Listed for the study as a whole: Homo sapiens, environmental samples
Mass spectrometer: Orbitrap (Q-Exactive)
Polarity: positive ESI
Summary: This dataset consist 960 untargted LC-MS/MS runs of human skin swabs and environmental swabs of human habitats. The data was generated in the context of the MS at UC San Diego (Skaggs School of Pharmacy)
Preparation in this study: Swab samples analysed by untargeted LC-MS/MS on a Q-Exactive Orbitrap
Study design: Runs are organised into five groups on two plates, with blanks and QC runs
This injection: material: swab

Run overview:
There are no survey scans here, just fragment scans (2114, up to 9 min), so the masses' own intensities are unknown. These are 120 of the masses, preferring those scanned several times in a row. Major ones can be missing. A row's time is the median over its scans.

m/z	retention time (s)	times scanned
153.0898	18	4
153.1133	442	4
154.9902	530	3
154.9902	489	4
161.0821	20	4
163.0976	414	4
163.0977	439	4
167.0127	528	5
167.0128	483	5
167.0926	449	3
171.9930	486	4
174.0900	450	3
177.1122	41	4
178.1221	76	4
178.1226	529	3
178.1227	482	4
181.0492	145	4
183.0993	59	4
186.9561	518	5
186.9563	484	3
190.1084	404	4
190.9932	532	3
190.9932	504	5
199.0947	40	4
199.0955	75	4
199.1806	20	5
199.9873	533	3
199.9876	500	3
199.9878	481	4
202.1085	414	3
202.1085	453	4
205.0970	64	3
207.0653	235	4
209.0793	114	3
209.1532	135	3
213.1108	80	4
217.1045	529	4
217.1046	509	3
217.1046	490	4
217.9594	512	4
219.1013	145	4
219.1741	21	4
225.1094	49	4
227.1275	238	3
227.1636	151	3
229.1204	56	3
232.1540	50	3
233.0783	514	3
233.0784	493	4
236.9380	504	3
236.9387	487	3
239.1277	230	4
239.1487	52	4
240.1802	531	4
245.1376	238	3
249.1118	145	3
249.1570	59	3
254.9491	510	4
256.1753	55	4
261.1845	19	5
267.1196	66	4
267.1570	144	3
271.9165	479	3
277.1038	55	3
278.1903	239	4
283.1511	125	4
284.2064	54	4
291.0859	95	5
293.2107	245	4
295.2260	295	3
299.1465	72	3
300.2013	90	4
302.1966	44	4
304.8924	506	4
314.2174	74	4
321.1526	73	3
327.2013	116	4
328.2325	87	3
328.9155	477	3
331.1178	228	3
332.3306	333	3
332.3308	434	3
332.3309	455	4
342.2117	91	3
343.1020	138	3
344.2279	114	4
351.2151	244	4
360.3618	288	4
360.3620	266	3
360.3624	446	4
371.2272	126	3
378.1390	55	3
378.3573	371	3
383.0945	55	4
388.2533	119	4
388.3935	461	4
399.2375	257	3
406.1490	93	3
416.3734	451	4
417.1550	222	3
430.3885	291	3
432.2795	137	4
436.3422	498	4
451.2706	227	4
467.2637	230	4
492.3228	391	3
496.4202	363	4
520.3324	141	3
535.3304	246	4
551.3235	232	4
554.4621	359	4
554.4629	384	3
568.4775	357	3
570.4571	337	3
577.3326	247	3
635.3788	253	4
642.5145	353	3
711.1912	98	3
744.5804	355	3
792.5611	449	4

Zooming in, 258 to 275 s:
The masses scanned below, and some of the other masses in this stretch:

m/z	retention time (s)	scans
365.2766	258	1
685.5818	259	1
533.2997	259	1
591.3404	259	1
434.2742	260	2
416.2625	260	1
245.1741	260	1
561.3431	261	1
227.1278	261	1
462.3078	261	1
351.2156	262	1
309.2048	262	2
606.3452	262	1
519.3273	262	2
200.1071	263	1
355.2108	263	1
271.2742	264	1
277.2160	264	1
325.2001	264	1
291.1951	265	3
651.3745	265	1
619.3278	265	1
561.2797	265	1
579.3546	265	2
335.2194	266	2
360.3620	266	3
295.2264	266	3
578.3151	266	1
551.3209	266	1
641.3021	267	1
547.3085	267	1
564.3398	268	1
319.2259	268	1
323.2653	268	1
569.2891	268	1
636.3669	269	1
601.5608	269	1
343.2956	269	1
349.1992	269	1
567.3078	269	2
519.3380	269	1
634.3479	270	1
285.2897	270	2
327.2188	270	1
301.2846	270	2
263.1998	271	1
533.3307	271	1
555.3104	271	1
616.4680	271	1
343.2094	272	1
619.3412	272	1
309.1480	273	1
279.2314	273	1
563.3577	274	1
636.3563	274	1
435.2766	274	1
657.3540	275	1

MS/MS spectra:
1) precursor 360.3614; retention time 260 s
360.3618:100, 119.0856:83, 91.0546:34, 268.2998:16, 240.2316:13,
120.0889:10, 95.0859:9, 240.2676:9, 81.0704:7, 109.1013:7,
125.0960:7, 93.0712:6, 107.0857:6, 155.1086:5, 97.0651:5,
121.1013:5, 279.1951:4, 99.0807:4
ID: Best ion formula, uncertain: C25H46N+.
Peaks: m/z 81.0704 C6H9+; m/z 91.0546 C7H7+; m/z 95.0859 C7H11+; m/z 107.0857 C8H11+; m/z 109.1013 C8H13+; m/z 119.0856 C9H11+; m/z 121.1013 C9H13+; m/z 240.2676 C16H34N+ (loss of C9H12); m/z 268.2998 C18H38N+ (loss of C7H8); m/z 360.3618 precursor

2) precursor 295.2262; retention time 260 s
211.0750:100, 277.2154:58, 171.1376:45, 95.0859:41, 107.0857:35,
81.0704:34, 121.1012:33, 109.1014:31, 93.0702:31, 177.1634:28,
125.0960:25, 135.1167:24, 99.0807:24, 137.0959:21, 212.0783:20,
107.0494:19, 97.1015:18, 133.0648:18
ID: Ion C18H31O3+, likely [M+H]+ of C18H30O3; structure open.
Peaks: m/z 81.0704 C6H9+; m/z 93.0702 C7H9+; m/z 95.0859 C7H11+; m/z 97.1015 C7H13+ (loss of C11H18O3); m/z 99.0807 C6H11O+ (loss of C12H20O2); m/z 107.0494 C7H7O+ (loss of C11H24O2); m/z 107.0857 C8H11+ (loss of C10H20O3); m/z 109.1014 C8H13+ (loss of C10H18O3); m/z 121.1012 C9H13+ (loss of C9H18O3); m/z 125.0960 C8H13O+ (loss of C10H18O2); m/z 133.0648 C9H9O+; m/z 135.1167 C10H15+ (loss of C8H16O3); m/z 137.0959 C9H13O+ (loss of C9H18O2); m/z 171.1376 C10H19O2+ (loss of C8H12O); m/z 177.1634 C13H21+ (loss of C5H10O3); m/z 277.2154 C18H29O2+ (loss of H2O)

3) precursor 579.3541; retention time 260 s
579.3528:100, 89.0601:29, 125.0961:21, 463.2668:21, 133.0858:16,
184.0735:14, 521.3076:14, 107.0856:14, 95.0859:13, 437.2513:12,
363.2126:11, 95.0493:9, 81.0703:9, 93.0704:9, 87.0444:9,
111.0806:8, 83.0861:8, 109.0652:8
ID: Low-mass fragments fit 125.0961 C8H13O+, 111.0806 C7H11O+, 109.0652 C7H9O+, 107.0856 C8H11+, 95.0859 C7H11+, 95.0493 C6H7O+, 93.0704 C7H9+, 89.0601 C4H9O2+, 87.0444 C4H7O2+, 83.0861 C6H11+, 81.0703 C6H9+. Possible markers: 89.0601 (polyethylene glycol unit).

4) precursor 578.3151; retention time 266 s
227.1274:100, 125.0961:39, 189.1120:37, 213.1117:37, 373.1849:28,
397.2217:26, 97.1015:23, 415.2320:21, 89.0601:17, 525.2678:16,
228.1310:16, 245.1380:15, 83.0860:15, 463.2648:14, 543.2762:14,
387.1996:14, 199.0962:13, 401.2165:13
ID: Best ion formula, uncertain: C27H48NO12+.
Peaks: m/z 83.0860 C6H11+; m/z 89.0601 C4H9O2+; m/z 97.1015 C7H13+; m/z 125.0961 C8H13O+; m/z 189.1120 C9H17O4+; m/z 199.0962 C10H15O4+; m/z 213.1117 C11H17O4+; m/z 227.1274 C12H19O4+; m/z 245.1380 C12H21O5+; m/z 373.1849 C18H29O8+; m/z 387.1996 C19H31O8+ (loss of C8H17NO4); m/z 397.2217 C21H33O7+ (loss of C6H15NO5); m/z 401.2165 C20H33O8+ (loss of C7H15NO4); m/z 415.2320 C21H35O8+ (loss of C6H13NO4); m/z 525.2678 C27H41O10+ (loss of 2 H2O + NH3)

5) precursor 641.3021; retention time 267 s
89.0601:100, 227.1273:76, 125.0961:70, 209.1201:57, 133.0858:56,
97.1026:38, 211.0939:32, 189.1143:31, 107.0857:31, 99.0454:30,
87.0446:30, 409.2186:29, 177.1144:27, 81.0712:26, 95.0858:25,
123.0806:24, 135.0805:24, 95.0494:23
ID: Low-mass fragments fit 135.0805 C9H11O+, 125.0961 C8H13O+, 123.0806 C8H11O+, 107.0857 C8H11+, 95.0858 C7H11+, 95.0494 C6H7O+, 89.0601 C4H9O2+, 87.0446 C4H7O2+. Possible markers: 89.0601 (polyethylene glycol unit).

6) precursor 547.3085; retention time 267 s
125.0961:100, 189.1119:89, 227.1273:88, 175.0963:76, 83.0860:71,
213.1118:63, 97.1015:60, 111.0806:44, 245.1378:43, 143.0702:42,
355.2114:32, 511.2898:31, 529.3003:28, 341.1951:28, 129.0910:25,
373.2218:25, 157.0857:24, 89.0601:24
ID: Best ion formula, uncertain: C27H47O11+.
Peaks: m/z 83.0860 C6H11+; m/z 89.0601 C4H9O2+; m/z 97.1015 C7H13+; m/z 111.0806 C7H11O+; m/z 125.0961 C8H13O+; m/z 129.0910 C7H13O2+; m/z 143.0702 C7H11O3+; m/z 157.0857 C8H13O3+; m/z 175.0963 C8H15O4+; m/z 189.1119 C9H17O4+; m/z 213.1118 C11H17O4+; m/z 227.1273 C12H19O4+; m/z 245.1378 C12H21O5+; m/z 341.1951 C18H29O6+; m/z 355.2114 C19H31O6+ (loss of C8H16O5); m/z 373.2218 C19H33O7+ (loss of C8H14O4); m/z 511.2898 C27H43O9+ (loss of 2 H2O); m/z 529.3003 C27H45O10+ (loss of H2O)

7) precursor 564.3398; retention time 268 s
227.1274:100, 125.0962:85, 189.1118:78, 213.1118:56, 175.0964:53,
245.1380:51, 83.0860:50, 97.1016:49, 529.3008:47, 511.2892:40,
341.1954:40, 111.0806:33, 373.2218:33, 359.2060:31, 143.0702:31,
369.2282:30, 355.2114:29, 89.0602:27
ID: Best ion formula, uncertain: C27H50NO11+.
Peaks: m/z 83.0860 C6H11+; m/z 89.0602 C4H9O2+; m/z 97.1016 C7H13+; m/z 111.0806 C7H11O+; m/z 125.0962 C8H13O+; m/z 143.0702 C7H11O3+; m/z 175.0964 C8H15O4+; m/z 189.1118 C9H17O4+; m/z 213.1118 C11H17O4+; m/z 227.1274 C12H19O4+; m/z 245.1380 C12H21O5+; m/z 341.1954 C18H29O6+; m/z 355.2114 C19H31O6+; m/z 359.2060 C18H31O7+; m/z 369.2282 C20H33O6+ (loss of C7H17NO5); m/z 373.2218 C19H33O7+ (loss of C8H17NO4); m/z 511.2892 C27H43O9+ (loss of 2 H2O + NH3); m/z 529.3008 C27H45O10+ (loss of H2O + NH3)

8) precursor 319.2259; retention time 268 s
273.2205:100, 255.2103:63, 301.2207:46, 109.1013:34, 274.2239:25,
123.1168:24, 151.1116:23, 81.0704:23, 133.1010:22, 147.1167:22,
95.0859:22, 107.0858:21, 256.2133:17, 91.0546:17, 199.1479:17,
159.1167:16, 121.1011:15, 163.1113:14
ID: Precursor loses CH2O2 to 273.2205, CH2O2 + H2O to 255.2103. Low-mass fragments fit 159.1167 C12H15+, 151.1116 C10H15O+, 147.1167 C11H15+, 123.1168 C9H15+, 121.1011 C9H13+, 109.1013 C8H13+, 107.0858 C8H11+, 95.0859 C7H11+, 91.0546 C7H7+, 81.0704 C6H9+. Possible markers: 91.0546 (benzyl or tropylium).

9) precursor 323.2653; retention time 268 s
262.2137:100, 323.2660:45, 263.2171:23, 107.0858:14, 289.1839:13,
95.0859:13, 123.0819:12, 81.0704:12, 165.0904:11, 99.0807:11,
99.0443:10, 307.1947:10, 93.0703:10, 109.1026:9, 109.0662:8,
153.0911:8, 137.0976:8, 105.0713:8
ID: [M+Na]+ of C17H36N2O2; a weak lead is lauramidopropyl dimethylamine oxide, CCCCCCCCCCCC(=O)NCCC[N+](C)(C)[O-] or something close to it. Likely class: Fatty Acyls. This ion alone may not settle the call.
Peaks: m/z 81.0704 C6H9+; m/z 93.0703 C7H9+; m/z 95.0859 C7H11+; m/z 99.0443 C5H7O2+; m/z 99.0807 C6H11O+; m/z 107.0858 C8H11+; m/z 153.0911 C9H13O2+; m/z 262.2137 C15H29NNaO+ (loss of C2H7NO); m/z 323.2660 precursor

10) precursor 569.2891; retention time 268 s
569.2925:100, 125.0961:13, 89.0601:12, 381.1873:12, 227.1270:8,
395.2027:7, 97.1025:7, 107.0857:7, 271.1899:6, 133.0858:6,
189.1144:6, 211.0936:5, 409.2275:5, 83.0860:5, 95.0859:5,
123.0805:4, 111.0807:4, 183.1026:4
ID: Low-mass fragments fit 125.0961 C8H13O+, 123.0805 C8H11O+, 111.0807 C7H11O+, 107.0857 C8H11+, 95.0859 C7H11+, 89.0601 C4H9O2+, 83.0860 C6H11+. Possible markers: 89.0601 (polyethylene glycol unit).

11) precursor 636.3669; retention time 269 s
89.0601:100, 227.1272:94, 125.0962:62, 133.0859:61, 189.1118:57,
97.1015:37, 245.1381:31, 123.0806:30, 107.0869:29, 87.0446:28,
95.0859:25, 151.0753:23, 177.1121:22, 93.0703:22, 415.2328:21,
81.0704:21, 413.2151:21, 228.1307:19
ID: Low-mass fragments fit 125.0962 C8H13O+, 123.0806 C8H11O+, 97.1015 C7H13+, 95.0859 C7H11+, 93.0703 C7H9+, 89.0601 C4H9O2+, 87.0446 C4H7O2+, 81.0704 C6H9+. Possible markers: 89.0601 (polyethylene glycol unit).

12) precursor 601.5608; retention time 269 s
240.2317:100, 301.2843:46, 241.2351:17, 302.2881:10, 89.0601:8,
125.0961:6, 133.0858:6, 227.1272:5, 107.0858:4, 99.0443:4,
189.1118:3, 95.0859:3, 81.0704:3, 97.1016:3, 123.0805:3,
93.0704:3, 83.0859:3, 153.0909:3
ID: Elutes with scan 9, and the two masses fit one molecule, C17H36N2O2, as [M+Na]+ there and [2M+H]+ here. That would make the ion C34H73N4O4+.
Peaks: m/z 107.0858 C8H11+; m/z 125.0961 C8H13O+; m/z 227.1272 C12H19O4+; m/z 240.2317 C15H30NO+; m/z 301.2843 C17H37N2O2+

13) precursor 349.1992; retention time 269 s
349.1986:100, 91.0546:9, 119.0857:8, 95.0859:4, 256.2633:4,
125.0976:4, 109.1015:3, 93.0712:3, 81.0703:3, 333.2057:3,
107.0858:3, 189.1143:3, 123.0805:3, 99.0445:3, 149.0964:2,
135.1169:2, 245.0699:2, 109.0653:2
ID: Low-mass fragments fit 149.0964 C10H13O+, 135.1169 C10H15+, 123.0805 C8H11O+, 119.0857 C9H11+, 109.1015 C8H13+, 109.0653 C7H9O+, 107.0858 C8H11+, 99.0445 C5H7O2+, 95.0859 C7H11+, 91.0546 C7H7+, 81.0703 C6H9+. Possible markers: 91.0546 (benzyl or tropylium).

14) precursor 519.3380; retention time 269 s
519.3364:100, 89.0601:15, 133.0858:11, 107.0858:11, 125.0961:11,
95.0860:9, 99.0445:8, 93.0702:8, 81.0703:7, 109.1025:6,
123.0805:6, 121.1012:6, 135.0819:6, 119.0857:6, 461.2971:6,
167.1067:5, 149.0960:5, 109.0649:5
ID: Low-mass fragments fit 149.0960 C10H13O+, 125.0961 C8H13O+, 123.0805 C8H11O+, 121.1012 C9H13+, 119.0857 C9H11+, 109.0649 C7H9O+, 107.0858 C8H11+, 99.0445 C5H7O2+, 95.0860 C7H11+, 93.0702 C7H9+, 89.0601 C4H9O2+, 81.0703 C6H9+. Possible markers: 89.0601 (polyethylene glycol unit). Tentative formulas, best first: C24H47N4O8+, score 0.12.

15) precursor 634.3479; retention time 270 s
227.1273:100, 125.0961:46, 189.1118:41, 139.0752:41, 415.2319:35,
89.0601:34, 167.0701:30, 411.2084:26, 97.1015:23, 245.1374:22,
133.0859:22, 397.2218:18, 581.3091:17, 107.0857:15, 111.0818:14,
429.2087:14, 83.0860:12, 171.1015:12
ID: Low-mass fragments fit 171.1015 C9H15O3+, 125.0961 C8H13O+, 107.0857 C8H11+, 97.1015 C7H13+, 89.0601 C4H9O2+, 83.0860 C6H11+. Possible markers: 89.0601 (polyethylene glycol unit).

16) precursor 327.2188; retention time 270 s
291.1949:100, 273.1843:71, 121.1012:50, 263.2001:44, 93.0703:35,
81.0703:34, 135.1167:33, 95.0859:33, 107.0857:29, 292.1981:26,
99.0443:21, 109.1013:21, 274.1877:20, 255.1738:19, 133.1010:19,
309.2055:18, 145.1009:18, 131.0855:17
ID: Low-mass fragments fit 135.1167 C10H15+, 121.1012 C9H13+, 109.1013 C8H13+, 107.0857 C8H11+, 99.0443 C5H7O2+, 95.0859 C7H11+, 93.0703 C7H9+, 81.0703 C6H9+.

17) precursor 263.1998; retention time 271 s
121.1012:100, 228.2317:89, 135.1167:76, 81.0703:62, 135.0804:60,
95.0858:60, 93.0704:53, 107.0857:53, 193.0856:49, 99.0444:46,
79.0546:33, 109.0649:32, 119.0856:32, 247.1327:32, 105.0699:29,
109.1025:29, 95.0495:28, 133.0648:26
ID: Low-mass fragments fit 135.1167 C10H15+, 135.0804 C9H11O+, 121.1012 C9H13+, 119.0856 C9H11+, 109.0649 C7H9O+, 107.0857 C8H11+, 105.0699 C8H9+, 99.0444 C5H7O2+, 95.0858 C7H11+, 95.0495 C6H7O+, 93.0704 C7H9+, 81.0703 C6H9+, 79.0546 C6H7+.

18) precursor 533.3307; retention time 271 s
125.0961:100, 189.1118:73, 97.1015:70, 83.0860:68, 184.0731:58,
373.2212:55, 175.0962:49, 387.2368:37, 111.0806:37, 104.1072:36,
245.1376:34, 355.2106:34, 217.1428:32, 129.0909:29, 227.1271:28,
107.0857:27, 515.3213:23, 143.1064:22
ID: Precursor loses H2O to 515.3213. Low-mass fragments fit 129.0909 C7H13O2+, 125.0961 C8H13O+, 111.0806 C7H11O+, 107.0857 C8H11+, 104.1072 C5H14NO+, 97.1015 C7H13+, 83.0860 C6H11+. Possible markers: 104.1072 (choline).

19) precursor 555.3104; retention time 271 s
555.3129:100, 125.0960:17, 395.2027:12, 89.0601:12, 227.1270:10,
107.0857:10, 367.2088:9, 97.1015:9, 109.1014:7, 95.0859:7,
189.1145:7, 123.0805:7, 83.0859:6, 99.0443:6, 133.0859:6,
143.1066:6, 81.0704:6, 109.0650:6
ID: Best ion formula, uncertain: C27H48NaO10+.
Peaks: m/z 81.0704 C6H9+; m/z 83.0859 C6H11+; m/z 89.0601 C4H9O2+; m/z 95.0859 C7H11+; m/z 97.1015 C7H13+; m/z 99.0443 C5H7O2+; m/z 107.0857 C8H11+; m/z 109.0650 C7H9O+; m/z 109.1014 C8H13+; m/z 123.0805 C8H11O+; m/z 125.0960 C8H13O+; m/z 143.1066 C8H15O2+; m/z 227.1270 C12H19O4+; m/z 367.2088 C18H32NaO6+ (loss of C9H16O4); m/z 395.2027 C19H32NaO7+ (loss of C8H16O3); m/z 555.3129 precursor

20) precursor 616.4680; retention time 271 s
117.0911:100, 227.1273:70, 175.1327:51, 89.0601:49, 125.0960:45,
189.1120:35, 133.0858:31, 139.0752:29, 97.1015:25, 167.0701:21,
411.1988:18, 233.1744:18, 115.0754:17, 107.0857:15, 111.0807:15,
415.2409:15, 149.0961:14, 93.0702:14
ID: Low-mass fragments fit 149.0961 C10H13O+, 125.0960 C8H13O+, 117.0911 C6H13O2+, 115.0754 C6H11O2+, 111.0807 C7H11O+, 107.0857 C8H11+, 97.1015 C7H13+, 93.0702 C7H9+, 89.0601 C4H9O2+. Possible markers: 89.0601 (polyethylene glycol unit).

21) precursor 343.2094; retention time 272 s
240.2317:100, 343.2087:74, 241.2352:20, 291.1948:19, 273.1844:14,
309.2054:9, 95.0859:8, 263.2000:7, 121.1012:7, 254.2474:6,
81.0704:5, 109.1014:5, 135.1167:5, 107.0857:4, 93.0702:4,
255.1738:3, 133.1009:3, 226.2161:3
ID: The ion is C16H32NaO6+. This ion alone may not settle the call.

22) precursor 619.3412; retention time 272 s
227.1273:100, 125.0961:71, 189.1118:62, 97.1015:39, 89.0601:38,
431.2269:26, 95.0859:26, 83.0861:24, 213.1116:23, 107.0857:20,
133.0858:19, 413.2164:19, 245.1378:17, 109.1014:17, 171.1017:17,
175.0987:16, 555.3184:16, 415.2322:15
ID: Low-mass fragments fit 171.1017 C9H15O3+, 125.0961 C8H13O+, 109.1014 C8H13+, 107.0857 C8H11+, 97.1015 C7H13+, 95.0859 C7H11+, 89.0601 C4H9O2+, 83.0861 C6H11+. Possible markers: 89.0601 (polyethylene glycol unit).

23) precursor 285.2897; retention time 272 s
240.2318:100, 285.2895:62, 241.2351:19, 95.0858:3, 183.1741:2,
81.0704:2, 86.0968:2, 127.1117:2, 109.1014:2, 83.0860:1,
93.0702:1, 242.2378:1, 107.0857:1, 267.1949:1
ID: [M+H]+ of C17H36N2O; probably N-[3-(Dimethylamino)propyl]dodecanamide, CCCCCCCCCCCC(=O)NCCCN(C)C or a near isomer.
Peaks: m/z 240.2318 C15H30NO+ (loss of C2H7N); m/z 285.2895 precursor

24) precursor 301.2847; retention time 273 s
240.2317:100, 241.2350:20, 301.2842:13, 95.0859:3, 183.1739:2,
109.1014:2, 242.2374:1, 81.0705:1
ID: [M+H]+ of C17H36N2O2; probably lauramidopropyl dimethylamine oxide, CCCCCCCCCCCC(=O)NCCC[N+](C)(C)[O-] or a near isomer. Likely class: Fatty Acyls.
Peaks: m/z 240.2317 C15H30NO+ (loss of C2H7NO); m/z 301.2842 precursor

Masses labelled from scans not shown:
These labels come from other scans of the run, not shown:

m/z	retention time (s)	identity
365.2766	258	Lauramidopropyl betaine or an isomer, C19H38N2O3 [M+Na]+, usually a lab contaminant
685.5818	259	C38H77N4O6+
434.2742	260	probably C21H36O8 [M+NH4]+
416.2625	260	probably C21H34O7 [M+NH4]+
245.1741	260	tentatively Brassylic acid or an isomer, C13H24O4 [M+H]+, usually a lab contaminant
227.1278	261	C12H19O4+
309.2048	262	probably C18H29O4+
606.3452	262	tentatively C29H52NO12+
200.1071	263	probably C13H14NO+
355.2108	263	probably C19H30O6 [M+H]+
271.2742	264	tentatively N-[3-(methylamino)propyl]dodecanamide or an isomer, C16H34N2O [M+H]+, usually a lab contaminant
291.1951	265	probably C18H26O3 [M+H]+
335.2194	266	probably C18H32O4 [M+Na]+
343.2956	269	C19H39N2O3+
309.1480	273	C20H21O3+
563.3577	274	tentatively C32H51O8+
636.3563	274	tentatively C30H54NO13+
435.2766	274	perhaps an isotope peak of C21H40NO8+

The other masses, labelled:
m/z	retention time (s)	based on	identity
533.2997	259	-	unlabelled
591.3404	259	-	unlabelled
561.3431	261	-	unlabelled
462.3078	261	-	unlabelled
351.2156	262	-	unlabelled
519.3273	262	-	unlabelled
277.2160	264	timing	probably [M+H-H2O]+ of the molecule that gives 295.2264 (C18H30O3)
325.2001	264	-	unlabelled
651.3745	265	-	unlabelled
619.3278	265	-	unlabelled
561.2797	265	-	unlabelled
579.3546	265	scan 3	unlabelled
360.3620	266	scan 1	tentatively C25H46N+
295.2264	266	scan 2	probably C18H30O3 [M+H]+
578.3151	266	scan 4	tentatively C27H48NO12+
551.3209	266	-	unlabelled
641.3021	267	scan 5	unlabelled
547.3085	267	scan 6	tentatively C27H47O11+
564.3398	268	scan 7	tentatively C27H50NO11+
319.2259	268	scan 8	unlabelled
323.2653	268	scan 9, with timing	probably [M+Na]+ of the molecule that gives 301.2846 (likely lauramidopropyl dimethylamine oxide or an isomer), usually a lab contaminant
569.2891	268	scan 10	unlabelled
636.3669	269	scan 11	unlabelled
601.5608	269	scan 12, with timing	probably [2M+H]+ of the molecule that gives 301.2846 (likely lauramidopropyl dimethylamine oxide or an isomer), usually a lab contaminant
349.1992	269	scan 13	unlabelled
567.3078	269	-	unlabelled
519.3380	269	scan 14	unlabelled
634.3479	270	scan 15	unlabelled
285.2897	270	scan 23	likely N-[3-(Dimethylamino)propyl]dodecanamide or an isomer, C17H36N2O [M+H]+, usually a lab contaminant
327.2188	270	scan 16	unlabelled
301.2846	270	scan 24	likely lauramidopropyl dimethylamine oxide or an isomer, C17H36N2O2 [M+H]+, usually a lab contaminant
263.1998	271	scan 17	unlabelled
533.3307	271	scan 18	unlabelled
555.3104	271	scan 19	tentatively C27H48NaO10+
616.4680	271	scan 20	unlabelled
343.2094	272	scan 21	probably C16H32NaO6+
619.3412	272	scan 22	unlabelled
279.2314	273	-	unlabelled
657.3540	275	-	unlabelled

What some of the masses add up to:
- At 266 s, 2 masses probably come from one molecule, C18H30O3: 295.2264 [M+H]+ and 277.2160 [M+H-H2O]+.
- At 270 s, 3 masses probably come from one molecule, likely lauramidopropyl dimethylamine oxide or an isomer (C17H36N2O2), usually a lab contaminant: 301.2846 [M+H]+, 323.2653 [M+Na]+ and 601.5608 [2M+H]+.